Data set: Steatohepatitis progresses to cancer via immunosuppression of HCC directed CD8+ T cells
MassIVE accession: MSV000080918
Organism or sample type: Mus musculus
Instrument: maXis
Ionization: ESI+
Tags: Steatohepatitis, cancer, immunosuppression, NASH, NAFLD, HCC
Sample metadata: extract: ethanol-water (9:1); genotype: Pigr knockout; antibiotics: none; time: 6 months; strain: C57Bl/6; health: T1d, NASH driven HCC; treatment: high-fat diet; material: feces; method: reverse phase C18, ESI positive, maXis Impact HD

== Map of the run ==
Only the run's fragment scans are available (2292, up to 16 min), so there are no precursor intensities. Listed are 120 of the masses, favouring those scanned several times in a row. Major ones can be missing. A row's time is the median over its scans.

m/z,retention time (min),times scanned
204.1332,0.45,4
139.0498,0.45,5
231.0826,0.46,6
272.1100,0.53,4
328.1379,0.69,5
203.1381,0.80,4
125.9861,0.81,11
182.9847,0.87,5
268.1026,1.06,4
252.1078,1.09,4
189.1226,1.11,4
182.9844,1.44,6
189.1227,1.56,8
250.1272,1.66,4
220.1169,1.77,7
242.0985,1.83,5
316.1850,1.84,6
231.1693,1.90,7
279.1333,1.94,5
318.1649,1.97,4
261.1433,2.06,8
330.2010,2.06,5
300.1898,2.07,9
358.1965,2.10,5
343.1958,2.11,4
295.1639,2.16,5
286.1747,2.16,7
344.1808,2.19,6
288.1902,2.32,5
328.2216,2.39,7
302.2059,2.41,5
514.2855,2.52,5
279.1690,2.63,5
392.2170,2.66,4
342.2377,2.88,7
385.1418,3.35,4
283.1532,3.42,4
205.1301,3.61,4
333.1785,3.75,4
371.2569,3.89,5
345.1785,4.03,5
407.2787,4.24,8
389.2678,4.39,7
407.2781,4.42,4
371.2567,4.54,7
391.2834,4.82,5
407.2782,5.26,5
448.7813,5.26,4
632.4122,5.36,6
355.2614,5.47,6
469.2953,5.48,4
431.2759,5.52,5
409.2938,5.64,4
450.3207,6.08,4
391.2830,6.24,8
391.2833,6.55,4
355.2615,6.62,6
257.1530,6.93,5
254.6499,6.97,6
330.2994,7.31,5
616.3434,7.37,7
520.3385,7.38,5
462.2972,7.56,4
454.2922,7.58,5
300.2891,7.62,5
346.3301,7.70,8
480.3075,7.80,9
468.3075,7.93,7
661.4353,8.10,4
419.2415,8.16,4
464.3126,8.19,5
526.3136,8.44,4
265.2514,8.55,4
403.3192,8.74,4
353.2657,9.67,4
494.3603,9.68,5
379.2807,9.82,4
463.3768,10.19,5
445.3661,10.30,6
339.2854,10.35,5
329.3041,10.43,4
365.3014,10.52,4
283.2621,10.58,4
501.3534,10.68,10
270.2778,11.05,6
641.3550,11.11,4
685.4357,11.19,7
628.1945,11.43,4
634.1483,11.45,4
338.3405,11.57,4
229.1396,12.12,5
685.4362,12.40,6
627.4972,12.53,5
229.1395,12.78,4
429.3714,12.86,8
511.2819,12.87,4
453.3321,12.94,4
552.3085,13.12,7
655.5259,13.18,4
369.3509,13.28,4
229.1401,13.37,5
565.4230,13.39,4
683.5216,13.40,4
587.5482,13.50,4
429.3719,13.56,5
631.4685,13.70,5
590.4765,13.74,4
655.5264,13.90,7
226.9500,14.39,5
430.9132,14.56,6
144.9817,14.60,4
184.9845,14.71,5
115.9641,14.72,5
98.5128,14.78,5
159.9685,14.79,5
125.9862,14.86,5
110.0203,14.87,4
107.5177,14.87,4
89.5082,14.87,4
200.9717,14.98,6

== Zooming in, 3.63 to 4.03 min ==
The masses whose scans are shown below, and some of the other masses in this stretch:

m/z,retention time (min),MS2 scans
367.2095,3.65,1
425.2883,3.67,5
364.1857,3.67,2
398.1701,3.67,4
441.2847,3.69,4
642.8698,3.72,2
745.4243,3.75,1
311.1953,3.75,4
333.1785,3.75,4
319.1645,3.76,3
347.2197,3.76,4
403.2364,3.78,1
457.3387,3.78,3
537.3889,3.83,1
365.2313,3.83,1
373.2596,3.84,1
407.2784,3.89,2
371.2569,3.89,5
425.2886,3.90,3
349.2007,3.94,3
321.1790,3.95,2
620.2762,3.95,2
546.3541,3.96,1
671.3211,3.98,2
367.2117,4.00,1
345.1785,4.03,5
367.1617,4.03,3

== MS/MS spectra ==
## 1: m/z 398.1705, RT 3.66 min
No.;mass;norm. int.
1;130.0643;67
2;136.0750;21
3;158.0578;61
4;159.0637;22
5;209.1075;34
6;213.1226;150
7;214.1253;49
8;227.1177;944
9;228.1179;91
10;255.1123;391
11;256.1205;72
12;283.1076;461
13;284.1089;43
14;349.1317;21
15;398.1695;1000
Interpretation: Likely formula C21H23N3O5 ([M+H]+, ion C21H24N3O5+).
Peaks: 130.0643 C9H8N+; 213.1226 C10H17N2O3+ (C11H7NO2 lost); 227.1177 C14H15N2O+ (C7H9NO4 lost); 255.1123 C15H15N2O2+ (C6H9NO3 lost); 283.1076 C16H15N2O3+ (C5H9NO2 lost); 398.1695 C21H24N3O5+ precursor
Structure candidates for C21H23N3O5 [M+H]+, most likely first: O=C(Cc1c[nH]c2ccccc12)C(=O)N1CCCC1C(=O)N1CCCC1C(=O)O (in silico): 21%; something else: 79%

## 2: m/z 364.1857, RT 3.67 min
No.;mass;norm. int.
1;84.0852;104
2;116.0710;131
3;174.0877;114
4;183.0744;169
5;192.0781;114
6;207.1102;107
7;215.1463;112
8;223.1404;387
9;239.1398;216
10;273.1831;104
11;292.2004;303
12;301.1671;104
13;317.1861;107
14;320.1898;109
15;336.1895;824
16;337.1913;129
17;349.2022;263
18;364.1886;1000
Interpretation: Ion formula probably C18H26N3O5+. A better scan would help confirm this.
Peaks: 116.0710 C5H10NO2+; 174.0877 C6H12N3O3+ (C12H14O2 lost); 239.1398 C12H19N2O3+ (C6H7NO2 lost); 292.2004 C16H26N3O2+ (C2O3 lost); 336.1895 C17H26N3O4+ (CO lost); 364.1886 C18H26N3O5+ precursor

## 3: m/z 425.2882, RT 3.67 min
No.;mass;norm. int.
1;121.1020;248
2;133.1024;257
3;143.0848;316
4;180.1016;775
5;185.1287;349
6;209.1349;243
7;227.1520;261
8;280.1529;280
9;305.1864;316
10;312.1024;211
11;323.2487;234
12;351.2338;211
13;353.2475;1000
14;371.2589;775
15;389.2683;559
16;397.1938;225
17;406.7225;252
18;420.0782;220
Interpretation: Ion formula probably C24H41O6+. Much of the strong signal is not assigned to this ion.

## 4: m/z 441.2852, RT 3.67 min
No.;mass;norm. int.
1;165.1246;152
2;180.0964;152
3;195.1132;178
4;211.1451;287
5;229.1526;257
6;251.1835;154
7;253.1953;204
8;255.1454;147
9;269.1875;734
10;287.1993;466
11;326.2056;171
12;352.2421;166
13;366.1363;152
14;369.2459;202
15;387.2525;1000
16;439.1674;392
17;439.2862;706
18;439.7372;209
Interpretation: Mass differences fit 3 H2O to 387.2525. Formula: undetermined. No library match.

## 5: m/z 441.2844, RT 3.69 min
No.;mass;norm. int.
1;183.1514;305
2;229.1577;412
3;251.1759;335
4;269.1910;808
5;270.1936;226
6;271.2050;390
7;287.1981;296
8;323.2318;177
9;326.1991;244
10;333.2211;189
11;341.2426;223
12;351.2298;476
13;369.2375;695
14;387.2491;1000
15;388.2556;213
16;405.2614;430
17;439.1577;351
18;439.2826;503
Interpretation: Ion formula probably C24H41O7+. A better scan would help confirm this. Much of the strong signal is not assigned to this ion.

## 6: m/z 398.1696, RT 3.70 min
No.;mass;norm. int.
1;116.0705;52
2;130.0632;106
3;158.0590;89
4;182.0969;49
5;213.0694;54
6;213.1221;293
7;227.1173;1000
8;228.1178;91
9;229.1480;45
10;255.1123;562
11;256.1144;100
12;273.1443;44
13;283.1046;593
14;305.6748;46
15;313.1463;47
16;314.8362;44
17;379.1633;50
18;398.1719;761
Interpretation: Likely formula C21H23N3O5 ([M+H]+, ion C21H24N3O5+).
Peaks: 116.0705 C5H10NO2+; 158.0590 C10H8NO+; 182.0969 C13H12N+; 213.0694 C17H9+; 213.1221 C10H17N2O3+ (C11H7NO2 lost); 227.1173 C14H15N2O+ (C7H9NO4 lost); 255.1123 C15H15N2O2+ (C6H9NO3 lost); 313.1463 C19H21O4+ (C2H3N3O lost); 398.1719 C21H24N3O5+ precursor
Structure candidates for C21H23N3O5 [M+H]+, most likely first: O=C(Cc1c[nH]c2ccccc12)C(=O)N1CCCC1C(=O)N1CCCC1C(=O)O (in silico): 21%; something else: 79%

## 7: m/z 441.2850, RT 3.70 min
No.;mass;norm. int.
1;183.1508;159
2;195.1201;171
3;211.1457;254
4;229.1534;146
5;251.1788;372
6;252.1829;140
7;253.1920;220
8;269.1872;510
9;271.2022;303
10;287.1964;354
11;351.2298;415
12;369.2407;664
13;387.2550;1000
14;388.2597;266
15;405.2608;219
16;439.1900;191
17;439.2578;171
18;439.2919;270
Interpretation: Ion formula probably C24H41O7+. A better scan would help confirm this. Much of the strong signal is not assigned to this ion.

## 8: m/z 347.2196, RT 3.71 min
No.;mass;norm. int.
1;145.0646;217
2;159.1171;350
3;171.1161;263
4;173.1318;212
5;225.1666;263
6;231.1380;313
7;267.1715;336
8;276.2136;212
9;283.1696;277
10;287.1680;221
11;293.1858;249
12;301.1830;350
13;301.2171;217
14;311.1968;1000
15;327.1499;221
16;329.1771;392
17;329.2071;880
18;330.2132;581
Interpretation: Mass differences fit CH2O2 to 301.2171. Low-mass fragments fit 159.1171 C12H15+. Formula: undetermined. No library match.

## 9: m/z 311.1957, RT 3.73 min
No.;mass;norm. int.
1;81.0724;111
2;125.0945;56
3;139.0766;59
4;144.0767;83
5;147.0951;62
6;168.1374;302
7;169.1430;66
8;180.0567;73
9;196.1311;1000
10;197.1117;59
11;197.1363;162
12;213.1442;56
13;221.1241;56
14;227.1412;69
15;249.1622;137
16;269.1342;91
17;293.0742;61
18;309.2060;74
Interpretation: Ion formula probably C16H27N2O4+. A better scan would help confirm this. Much of the strong signal is not assigned to this ion.

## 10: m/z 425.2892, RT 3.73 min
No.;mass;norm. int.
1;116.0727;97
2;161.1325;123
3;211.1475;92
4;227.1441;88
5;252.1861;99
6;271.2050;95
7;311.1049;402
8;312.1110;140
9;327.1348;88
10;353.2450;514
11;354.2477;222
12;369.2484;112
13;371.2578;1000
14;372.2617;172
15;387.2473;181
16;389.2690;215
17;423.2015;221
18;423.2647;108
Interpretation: Ion formula probably C24H41O6+.
Peaks: 161.1325 C12H17+; 211.1475 C16H19+; 227.1441 C16H19O+; 353.2450 C24H33O2+; 371.2578 C24H35O3+ (3 H2O lost); 389.2690 C24H37O4+ (2 H2O lost)

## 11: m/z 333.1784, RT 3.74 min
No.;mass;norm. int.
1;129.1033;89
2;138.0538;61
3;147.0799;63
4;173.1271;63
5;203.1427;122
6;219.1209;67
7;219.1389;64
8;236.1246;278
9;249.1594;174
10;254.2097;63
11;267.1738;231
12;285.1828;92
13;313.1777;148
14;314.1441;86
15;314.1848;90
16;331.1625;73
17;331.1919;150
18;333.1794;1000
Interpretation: Ion formula probably C16H26N2NaO4+. A better scan would help confirm this.
Peaks: 129.1033 C6H13N2O+; 147.0799 C10H11O+ (C6H15N2NaO3 lost); 173.1271 C8H17N2O2+ (C8H9NaO2 lost); 203.1427 C14H19O+ (C2H7N2NaO3 lost); 219.1389 C14H19O2+ (C2H7N2NaO2 lost); 236.1246 C11H19NNaO3+ (C5H7NO lost); 285.1828 C14H25N2O4+ (C2HNa lost); 333.1794 C16H26N2NaO4+ precursor

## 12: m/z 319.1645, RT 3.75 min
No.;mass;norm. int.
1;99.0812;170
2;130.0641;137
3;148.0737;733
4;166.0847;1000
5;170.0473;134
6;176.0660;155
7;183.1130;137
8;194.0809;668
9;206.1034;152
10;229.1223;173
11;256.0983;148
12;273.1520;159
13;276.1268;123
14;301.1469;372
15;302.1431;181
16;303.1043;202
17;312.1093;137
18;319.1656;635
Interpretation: Likely formula C17H22N2O4 ([M+H]+, ion C17H23N2O4+). A better scan would help confirm this.
Peaks: 99.0812 C6H11O+; 130.0641 C9H8N+ (C8H15NO4 lost); 166.0847 C9H12NO2+ (C8H11NO2 lost); 183.1130 C9H15N2O2+ (C8H8O2 lost); 194.0809 C10H12NO3+ (C7H11NO lost); 229.1223 C15H17O2+ (C2H6N2O2 lost); 256.0983 C15H14NO3+; 319.1656 C17H23N2O4+ precursor

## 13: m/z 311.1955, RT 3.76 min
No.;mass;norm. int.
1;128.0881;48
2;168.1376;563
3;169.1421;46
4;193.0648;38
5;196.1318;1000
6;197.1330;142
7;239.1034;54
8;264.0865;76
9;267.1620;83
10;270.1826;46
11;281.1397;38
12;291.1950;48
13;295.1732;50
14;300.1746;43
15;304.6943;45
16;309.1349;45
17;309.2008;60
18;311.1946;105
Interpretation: Likely formula C16H26N2O4 ([M+H]+, ion C16H27N2O4+). Class: Carboxylic acids and derivatives.
Peaks: 168.1376 C10H18NO+ (C6H9NO3 lost); 196.1318 C11H18NO2+ (C5H9NO2 lost); 239.1034 C11H15N2O4+ (C5H12 lost); 311.1946 C16H27N2O4+ precursor
Structure candidates for C16H26N2O4 [M+H]+, most likely first: CC(C)(C)CC(=O)N1CCCC1C(=O)N1CCC(C(=O)O)C1: 13%; CCCCCC(=O)N1CCCC1C(=O)N1CCCC1C(=O)O (in silico): 6%; something else: 81%

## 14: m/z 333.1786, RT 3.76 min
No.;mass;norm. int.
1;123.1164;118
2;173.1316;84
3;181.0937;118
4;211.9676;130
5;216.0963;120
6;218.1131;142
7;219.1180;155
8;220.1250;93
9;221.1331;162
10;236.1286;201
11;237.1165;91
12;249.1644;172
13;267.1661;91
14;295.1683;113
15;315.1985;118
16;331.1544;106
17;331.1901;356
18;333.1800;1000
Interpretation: Elutes with scan 13, and the two masses fit one molecule, C16H26N2O4, as [M+H]+ there and [M+Na]+ here. That would make the ion C16H26N2NaO4+.

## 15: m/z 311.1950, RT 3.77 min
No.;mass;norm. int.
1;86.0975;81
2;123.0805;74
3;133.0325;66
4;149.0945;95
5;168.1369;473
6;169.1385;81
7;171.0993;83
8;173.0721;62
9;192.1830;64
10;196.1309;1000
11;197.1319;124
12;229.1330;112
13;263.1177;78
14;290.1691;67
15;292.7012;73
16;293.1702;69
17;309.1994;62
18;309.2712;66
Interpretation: Ion formula probably C16H27N2O4+. A better scan would help confirm this. Much of the strong signal is not assigned to this ion.

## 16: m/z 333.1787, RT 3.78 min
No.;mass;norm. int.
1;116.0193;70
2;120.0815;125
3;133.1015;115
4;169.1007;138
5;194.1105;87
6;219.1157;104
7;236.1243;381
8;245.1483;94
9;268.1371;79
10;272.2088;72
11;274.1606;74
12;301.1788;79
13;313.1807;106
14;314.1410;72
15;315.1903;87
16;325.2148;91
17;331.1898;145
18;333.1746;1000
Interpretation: Elutes with scan 13, and the two masses fit one molecule, C16H26N2O4, as [M+H]+ there and [M+Na]+ here. From this scan alone: Low-mass fragments fit 133.1015 C10H13+, 120.0815 C8H10N+. Commonly read as 120.0815 (phenylalanine immonium), though other structures fit. Formula: undetermined. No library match.

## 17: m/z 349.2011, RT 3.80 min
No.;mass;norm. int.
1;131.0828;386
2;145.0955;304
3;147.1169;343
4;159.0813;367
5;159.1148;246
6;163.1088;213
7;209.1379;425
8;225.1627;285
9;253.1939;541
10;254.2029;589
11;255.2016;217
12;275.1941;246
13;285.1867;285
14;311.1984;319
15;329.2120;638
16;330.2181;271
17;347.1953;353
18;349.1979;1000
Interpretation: Ion formula probably C20H29O5+. Much of the strong signal is not assigned to this ion.

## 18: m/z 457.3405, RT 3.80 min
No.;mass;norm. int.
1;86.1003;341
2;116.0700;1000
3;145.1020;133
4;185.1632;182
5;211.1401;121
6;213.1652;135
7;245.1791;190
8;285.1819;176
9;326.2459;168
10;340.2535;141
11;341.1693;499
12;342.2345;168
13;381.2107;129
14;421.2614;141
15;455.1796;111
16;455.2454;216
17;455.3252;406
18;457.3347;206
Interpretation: Likely formula C23H44N4O5 ([M+H]+, ion C23H45N4O5+). A better scan would help confirm this.
Peaks: 116.0700 C5H10NO2+; 145.1020 C11H13+; 185.1632 C10H21N2O+; 211.1401 C6H19N4O4+; 213.1652 C16H21+; 285.1819 C14H25N2O4+ (C9H20N2O lost); 457.3347 C23H45N4O5+ precursor

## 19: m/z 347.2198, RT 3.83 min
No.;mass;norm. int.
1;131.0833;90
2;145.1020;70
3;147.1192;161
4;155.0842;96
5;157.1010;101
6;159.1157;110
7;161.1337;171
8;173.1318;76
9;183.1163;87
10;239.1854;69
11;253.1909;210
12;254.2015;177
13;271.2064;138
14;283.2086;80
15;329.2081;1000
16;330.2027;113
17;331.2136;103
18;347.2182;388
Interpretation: Likely formula C21H30O4 ([M+H]+, ion C21H31O4+).
Peaks: 145.1020 C11H13+; 155.0842 C12H11+ (C9H20O4 lost); 157.1010 C12H13+ (C9H18O4 lost); 159.1157 C12H15+ (C9H16O4 lost); 161.1337 C12H17+ (C9H14O4 lost); 173.1318 C13H17+ (C8H14O4 lost); 183.1163 C14H15+ (C7H16O4 lost); 271.2064 C19H27O+ (C2H4O3 lost); 329.2081 C21H29O3+ (H2O lost); 347.2182 C21H31O4+ precursor
Structure candidates for C21H30O4 [M+H]+, most likely first: CC12CCC3C(C1CCC2=O)C1(CC2CC(=O)CCC23C)OCCO1: 21%; CC12CCC3C(CC4(OCCO4)C4CC(=O)CCC34C)C1CCC2=O: 7%; CC12CCC3(O)CC1CCC1C4CCC(=O)C4(C)C4(CC132)OCCO4: 6%; something else: 66%

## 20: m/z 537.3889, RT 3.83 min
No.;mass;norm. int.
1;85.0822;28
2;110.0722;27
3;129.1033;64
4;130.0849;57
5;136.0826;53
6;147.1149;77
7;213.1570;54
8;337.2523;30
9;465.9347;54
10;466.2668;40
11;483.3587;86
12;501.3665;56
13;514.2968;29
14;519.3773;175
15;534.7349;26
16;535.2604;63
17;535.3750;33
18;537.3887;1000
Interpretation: Ion formula probably C30H53N2O6+.

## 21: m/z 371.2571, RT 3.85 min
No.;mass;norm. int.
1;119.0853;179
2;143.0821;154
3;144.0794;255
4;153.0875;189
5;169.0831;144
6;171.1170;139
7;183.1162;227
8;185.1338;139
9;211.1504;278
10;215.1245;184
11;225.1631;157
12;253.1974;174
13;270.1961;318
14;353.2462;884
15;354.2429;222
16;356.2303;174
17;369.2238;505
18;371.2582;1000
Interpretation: Ion formula probably C24H35O3+. May be an in-source fragment.
Peaks: 119.0853 C9H11+; 171.1170 C13H15+; 183.1162 C14H15+ (C10H20O3 lost); 185.1338 C14H17+ (C10H18O3 lost); 225.1631 C17H21+ (C7H14O3 lost); 253.1974 C19H25+ (C5H10O3 lost); 353.2462 C24H33O2+ (H2O lost); 371.2582 C24H35O3+ precursor

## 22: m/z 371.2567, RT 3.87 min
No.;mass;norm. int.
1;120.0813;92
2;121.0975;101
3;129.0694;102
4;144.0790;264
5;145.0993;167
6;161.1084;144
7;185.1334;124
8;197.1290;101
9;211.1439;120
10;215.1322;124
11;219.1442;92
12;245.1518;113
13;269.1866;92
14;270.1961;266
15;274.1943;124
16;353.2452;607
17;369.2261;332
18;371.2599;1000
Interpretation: Mass differences fit H2O to 353.2452. Low-mass fragments fit 120.0813 C8H10N+. Commonly read as 120.0813 (phenylalanine immonium), though other structures fit. Formula: undetermined. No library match.

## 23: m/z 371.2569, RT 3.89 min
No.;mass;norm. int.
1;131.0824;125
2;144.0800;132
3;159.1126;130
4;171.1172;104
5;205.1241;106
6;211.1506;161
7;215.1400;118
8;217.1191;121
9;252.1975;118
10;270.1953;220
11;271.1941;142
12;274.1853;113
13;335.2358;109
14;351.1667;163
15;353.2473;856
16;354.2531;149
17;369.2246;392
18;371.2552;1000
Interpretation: Ion formula probably C24H35O3+. May be an in-source fragment.

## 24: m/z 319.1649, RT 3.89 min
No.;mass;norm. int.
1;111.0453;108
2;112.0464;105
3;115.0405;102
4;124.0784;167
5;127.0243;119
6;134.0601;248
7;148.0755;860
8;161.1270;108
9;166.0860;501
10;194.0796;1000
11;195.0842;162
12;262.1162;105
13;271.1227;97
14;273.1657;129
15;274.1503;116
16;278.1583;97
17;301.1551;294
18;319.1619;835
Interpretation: Ion formula probably C17H23N2O4+.
Peaks: 111.0453 C6H7O2+; 134.0601 C8H8NO+ (C9H15NO3 lost); 148.0755 C9H10NO+ (C8H13NO3 lost); 161.1270 C7H17N2O2+ (C10H6O2 lost); 166.0860 C9H12NO2+ (C8H11NO2 lost); 194.0796 C10H12NO3+ (C7H11NO lost); 301.1551 C17H21N2O3+ (H2O lost); 319.1619 C17H23N2O4+ precursor

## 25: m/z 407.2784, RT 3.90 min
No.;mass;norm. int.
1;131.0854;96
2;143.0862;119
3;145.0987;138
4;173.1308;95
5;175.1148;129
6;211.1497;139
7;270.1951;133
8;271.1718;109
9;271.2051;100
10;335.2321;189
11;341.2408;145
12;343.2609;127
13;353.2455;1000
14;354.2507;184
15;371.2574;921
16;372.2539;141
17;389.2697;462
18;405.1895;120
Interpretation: Likely formula C24H38O5 ([M+H]+, ion C24H39O5+).
Peaks: 131.0854 C10H11+; 143.0862 C11H11+; 173.1308 C13H17+; 211.1497 C16H19+; 271.2051 C19H27O+ (C5H12O4 lost); 343.2609 C23H35O2+ (CH2O2 + H2O lost); 353.2455 C24H33O2+ (3 H2O lost); 371.2574 C24H35O3+ (2 H2O lost); 389.2697 C24H37O4+ (H2O lost)
Structure candidates for C24H38O5 [M+H]+, most likely first: 3-Dehydrocholic acid, CC(CCC(=O)O)C1CCC2C3C(O)CC4CC(=O)CCC4(C)C3CC(O)C12C: 23%; something else: 77%

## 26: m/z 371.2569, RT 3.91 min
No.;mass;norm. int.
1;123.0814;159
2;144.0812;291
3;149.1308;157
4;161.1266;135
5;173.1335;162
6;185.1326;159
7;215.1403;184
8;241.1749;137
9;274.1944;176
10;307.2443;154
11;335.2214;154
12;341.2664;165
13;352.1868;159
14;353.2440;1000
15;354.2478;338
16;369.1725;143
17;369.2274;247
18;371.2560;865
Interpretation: Comes out with scan 25, and the two masses fit one molecule, C24H38O5, as [M+H]+ there and [M+H-2H2O]+ here. The ion is then C24H35O3+.

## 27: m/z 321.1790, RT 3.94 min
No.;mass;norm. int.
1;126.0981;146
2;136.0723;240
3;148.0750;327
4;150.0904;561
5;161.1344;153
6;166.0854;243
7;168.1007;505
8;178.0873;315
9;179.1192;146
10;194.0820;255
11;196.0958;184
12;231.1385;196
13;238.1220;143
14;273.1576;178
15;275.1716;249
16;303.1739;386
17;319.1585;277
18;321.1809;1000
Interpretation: Likely formula C17H24N2O4 ([M+H]+, ion C17H25N2O4+). A better scan would help confirm this.
Peaks: 148.0750 C9H10NO+ (C8H15NO3 lost); 150.0904 C9H12NO+ (C8H13NO3 lost); 166.0854 C9H12NO2+ (C8H13NO2 lost); 168.1007 C9H14NO2+ (C8H11NO2 lost); 178.0873 C10H12NO2+ (C7H13NO2 lost); 179.1192 C10H15N2O+ (C7H10O3 lost); 194.0820 C10H12NO3+ (C7H13NO lost); 196.0958 C10H14NO3+ (C7H11NO lost); 231.1385 C15H19O2+ (C2H6N2O2 lost); 238.1220 C16H16NO+; 273.1576 C16H21N2O2+ (CH4O2 lost); 321.1809 C17H25N2O4+ precursor
Structure candidates for C17H24N2O4 [M+H]+, most likely first: COc1ccc(N(CC(=O)O)CC(=O)N2CCCC(C)C2)cc1: 15%; something else: 85%

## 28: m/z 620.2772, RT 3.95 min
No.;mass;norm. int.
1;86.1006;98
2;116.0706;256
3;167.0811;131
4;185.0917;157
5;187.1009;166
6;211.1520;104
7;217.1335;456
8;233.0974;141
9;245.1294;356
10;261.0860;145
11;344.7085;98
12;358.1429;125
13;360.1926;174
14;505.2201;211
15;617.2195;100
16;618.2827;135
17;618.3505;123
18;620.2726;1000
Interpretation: Likely formula C29H41N5O8S ([M+H]+, ion C29H42N5O8S+). A better scan would help confirm this.
Peaks: 116.0706 C5H10NO2+; 167.0811 C8H11N2O2+; 185.0917 C8H13N2O3+; 187.1009 C7H15N4S+; 211.1520 C13H23S+; 217.1335 C13H17N2O+; 620.2726 C29H42N5O8S+ precursor
Structure candidates for C29H41N5O8S [M+H]+, most likely first: CSCCC(NC(=O)C(N)CCC(=O)O)C(=O)N1CCCC1C(=O)NC(Cc1ccccc1)C(=O)N1CCCC1C(=O)O (in silico): 19%; something else: 81%

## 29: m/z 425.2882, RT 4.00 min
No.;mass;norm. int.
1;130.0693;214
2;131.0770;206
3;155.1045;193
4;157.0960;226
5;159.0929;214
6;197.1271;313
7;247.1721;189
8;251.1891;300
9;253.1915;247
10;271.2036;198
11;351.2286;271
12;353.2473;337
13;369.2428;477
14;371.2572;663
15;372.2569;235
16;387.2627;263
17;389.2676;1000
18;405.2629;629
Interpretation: Mass differences fit 2 H2O to 389.2676, 3 H2O to 371.2572. Formula: undetermined. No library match.

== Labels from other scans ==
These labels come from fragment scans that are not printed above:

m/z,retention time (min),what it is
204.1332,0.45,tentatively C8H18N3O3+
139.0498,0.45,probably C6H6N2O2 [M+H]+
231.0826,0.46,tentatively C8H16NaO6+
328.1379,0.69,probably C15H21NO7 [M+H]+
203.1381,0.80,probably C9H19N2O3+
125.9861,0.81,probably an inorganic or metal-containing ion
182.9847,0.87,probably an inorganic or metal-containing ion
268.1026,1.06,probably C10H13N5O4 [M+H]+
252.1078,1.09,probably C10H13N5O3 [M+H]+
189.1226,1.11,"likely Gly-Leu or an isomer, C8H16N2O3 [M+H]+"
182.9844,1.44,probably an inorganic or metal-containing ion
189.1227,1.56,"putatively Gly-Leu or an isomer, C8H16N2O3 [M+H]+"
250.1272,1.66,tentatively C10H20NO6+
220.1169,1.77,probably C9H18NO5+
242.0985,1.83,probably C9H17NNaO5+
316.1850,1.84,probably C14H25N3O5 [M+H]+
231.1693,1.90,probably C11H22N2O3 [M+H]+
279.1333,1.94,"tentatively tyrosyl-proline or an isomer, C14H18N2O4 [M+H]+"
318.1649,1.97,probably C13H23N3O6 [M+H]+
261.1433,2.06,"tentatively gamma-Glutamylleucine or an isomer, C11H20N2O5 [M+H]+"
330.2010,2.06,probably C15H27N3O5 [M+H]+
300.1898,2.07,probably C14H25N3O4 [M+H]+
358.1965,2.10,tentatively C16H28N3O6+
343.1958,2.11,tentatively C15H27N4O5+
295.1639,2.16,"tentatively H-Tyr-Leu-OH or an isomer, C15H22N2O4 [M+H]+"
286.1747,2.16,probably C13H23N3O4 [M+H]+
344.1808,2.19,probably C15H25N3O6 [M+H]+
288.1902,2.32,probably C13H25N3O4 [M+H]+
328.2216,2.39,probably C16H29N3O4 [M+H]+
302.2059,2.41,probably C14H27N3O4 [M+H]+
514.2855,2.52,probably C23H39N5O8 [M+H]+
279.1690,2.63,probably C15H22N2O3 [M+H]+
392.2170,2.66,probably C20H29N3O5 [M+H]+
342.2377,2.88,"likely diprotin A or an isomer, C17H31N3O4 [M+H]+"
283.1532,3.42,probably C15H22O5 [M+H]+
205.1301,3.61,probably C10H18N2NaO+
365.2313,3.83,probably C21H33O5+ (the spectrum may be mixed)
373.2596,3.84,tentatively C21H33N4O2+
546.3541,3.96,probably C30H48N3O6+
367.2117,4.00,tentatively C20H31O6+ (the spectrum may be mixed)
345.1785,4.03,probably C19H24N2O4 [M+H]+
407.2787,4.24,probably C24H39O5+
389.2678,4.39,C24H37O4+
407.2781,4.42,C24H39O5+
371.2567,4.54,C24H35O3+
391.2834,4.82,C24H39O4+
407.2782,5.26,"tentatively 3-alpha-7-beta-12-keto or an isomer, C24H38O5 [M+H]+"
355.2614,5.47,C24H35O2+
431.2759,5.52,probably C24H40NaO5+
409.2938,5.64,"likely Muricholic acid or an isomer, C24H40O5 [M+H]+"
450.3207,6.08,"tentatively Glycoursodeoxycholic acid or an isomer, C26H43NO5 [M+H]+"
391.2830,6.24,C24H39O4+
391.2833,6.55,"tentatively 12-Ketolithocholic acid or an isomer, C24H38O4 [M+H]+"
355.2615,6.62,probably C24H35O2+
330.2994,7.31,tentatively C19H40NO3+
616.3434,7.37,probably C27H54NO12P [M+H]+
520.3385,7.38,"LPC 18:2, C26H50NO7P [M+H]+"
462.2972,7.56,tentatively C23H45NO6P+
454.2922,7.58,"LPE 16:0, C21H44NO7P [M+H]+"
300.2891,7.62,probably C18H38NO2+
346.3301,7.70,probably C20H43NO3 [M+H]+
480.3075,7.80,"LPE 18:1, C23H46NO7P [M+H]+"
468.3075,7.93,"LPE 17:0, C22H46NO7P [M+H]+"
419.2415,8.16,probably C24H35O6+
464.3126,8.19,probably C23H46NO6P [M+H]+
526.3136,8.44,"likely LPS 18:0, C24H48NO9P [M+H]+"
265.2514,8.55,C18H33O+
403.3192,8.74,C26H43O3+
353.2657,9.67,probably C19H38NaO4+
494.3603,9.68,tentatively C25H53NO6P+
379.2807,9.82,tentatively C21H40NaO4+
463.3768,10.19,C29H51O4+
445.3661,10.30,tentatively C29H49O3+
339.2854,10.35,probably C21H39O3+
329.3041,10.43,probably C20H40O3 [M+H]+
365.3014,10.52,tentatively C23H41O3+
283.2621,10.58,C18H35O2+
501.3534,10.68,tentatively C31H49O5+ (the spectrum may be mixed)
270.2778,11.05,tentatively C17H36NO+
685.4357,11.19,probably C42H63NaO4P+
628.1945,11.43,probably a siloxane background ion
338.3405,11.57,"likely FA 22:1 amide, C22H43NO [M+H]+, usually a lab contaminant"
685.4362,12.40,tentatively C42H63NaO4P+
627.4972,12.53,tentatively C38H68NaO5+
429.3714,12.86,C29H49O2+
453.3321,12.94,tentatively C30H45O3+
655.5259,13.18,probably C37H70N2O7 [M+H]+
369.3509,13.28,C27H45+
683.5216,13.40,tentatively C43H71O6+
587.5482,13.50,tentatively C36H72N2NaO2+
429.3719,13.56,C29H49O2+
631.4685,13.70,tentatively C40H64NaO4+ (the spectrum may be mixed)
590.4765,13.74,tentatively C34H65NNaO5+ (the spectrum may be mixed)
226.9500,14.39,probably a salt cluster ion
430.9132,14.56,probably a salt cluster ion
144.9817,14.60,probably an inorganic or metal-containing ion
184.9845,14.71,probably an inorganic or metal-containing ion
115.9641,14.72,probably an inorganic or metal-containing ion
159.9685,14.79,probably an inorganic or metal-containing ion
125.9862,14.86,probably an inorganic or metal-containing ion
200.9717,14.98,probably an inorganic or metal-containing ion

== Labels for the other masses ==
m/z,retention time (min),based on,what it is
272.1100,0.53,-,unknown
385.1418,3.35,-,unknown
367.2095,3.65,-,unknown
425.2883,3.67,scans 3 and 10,tentatively C24H41O6+ (the spectrum may be mixed)
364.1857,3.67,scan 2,tentatively C18H26N3O5+
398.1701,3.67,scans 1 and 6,probably C21H23N3O5 [M+H]+
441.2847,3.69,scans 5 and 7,tentatively C24H41O7+ (the spectrum may be mixed)
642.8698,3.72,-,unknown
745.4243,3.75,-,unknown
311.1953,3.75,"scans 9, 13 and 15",probably C16H26N2O4 [M+H]+
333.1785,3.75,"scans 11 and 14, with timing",probably [M+Na]+ of the molecule that gives 311.1953 (C16H26N2O4)
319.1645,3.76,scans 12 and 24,probably C17H22N2O4 [M+H]+
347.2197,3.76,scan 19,probably C21H30O4 [M+H]+
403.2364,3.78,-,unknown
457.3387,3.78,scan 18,probably C23H44N4O5 [M+H]+
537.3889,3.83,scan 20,tentatively C30H53N2O6+
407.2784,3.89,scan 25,probably C24H38O5 [M+H]+
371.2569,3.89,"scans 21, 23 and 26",tentatively C24H35O3+
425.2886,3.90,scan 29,unknown
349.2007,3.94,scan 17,tentatively C20H29O5+ (the spectrum may be mixed)
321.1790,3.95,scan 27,probably C17H24N2O4 [M+H]+
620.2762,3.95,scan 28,probably C29H41N5O8S [M+H]+
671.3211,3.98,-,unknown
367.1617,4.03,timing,probably [M+Na]+ of the molecule that gives 345.1785 (C19H24N2O4)
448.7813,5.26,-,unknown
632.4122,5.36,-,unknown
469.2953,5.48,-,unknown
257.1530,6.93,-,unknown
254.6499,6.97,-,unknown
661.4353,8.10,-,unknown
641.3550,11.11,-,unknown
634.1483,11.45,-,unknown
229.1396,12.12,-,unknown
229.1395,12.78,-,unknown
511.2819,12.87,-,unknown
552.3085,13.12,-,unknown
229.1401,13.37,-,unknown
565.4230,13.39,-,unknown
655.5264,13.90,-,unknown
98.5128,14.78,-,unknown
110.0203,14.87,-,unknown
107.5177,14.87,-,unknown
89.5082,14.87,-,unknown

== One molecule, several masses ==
- At 3.75 min, 2 masses probably come from one molecule, C16H26N2O4: 311.1953 [M+H]+ and 333.1785 [M+Na]+.
- At 4.03 min, 2 masses probably come from one molecule, C19H24N2O4: 345.1785 [M+H]+ and 367.1617 [M+Na]+.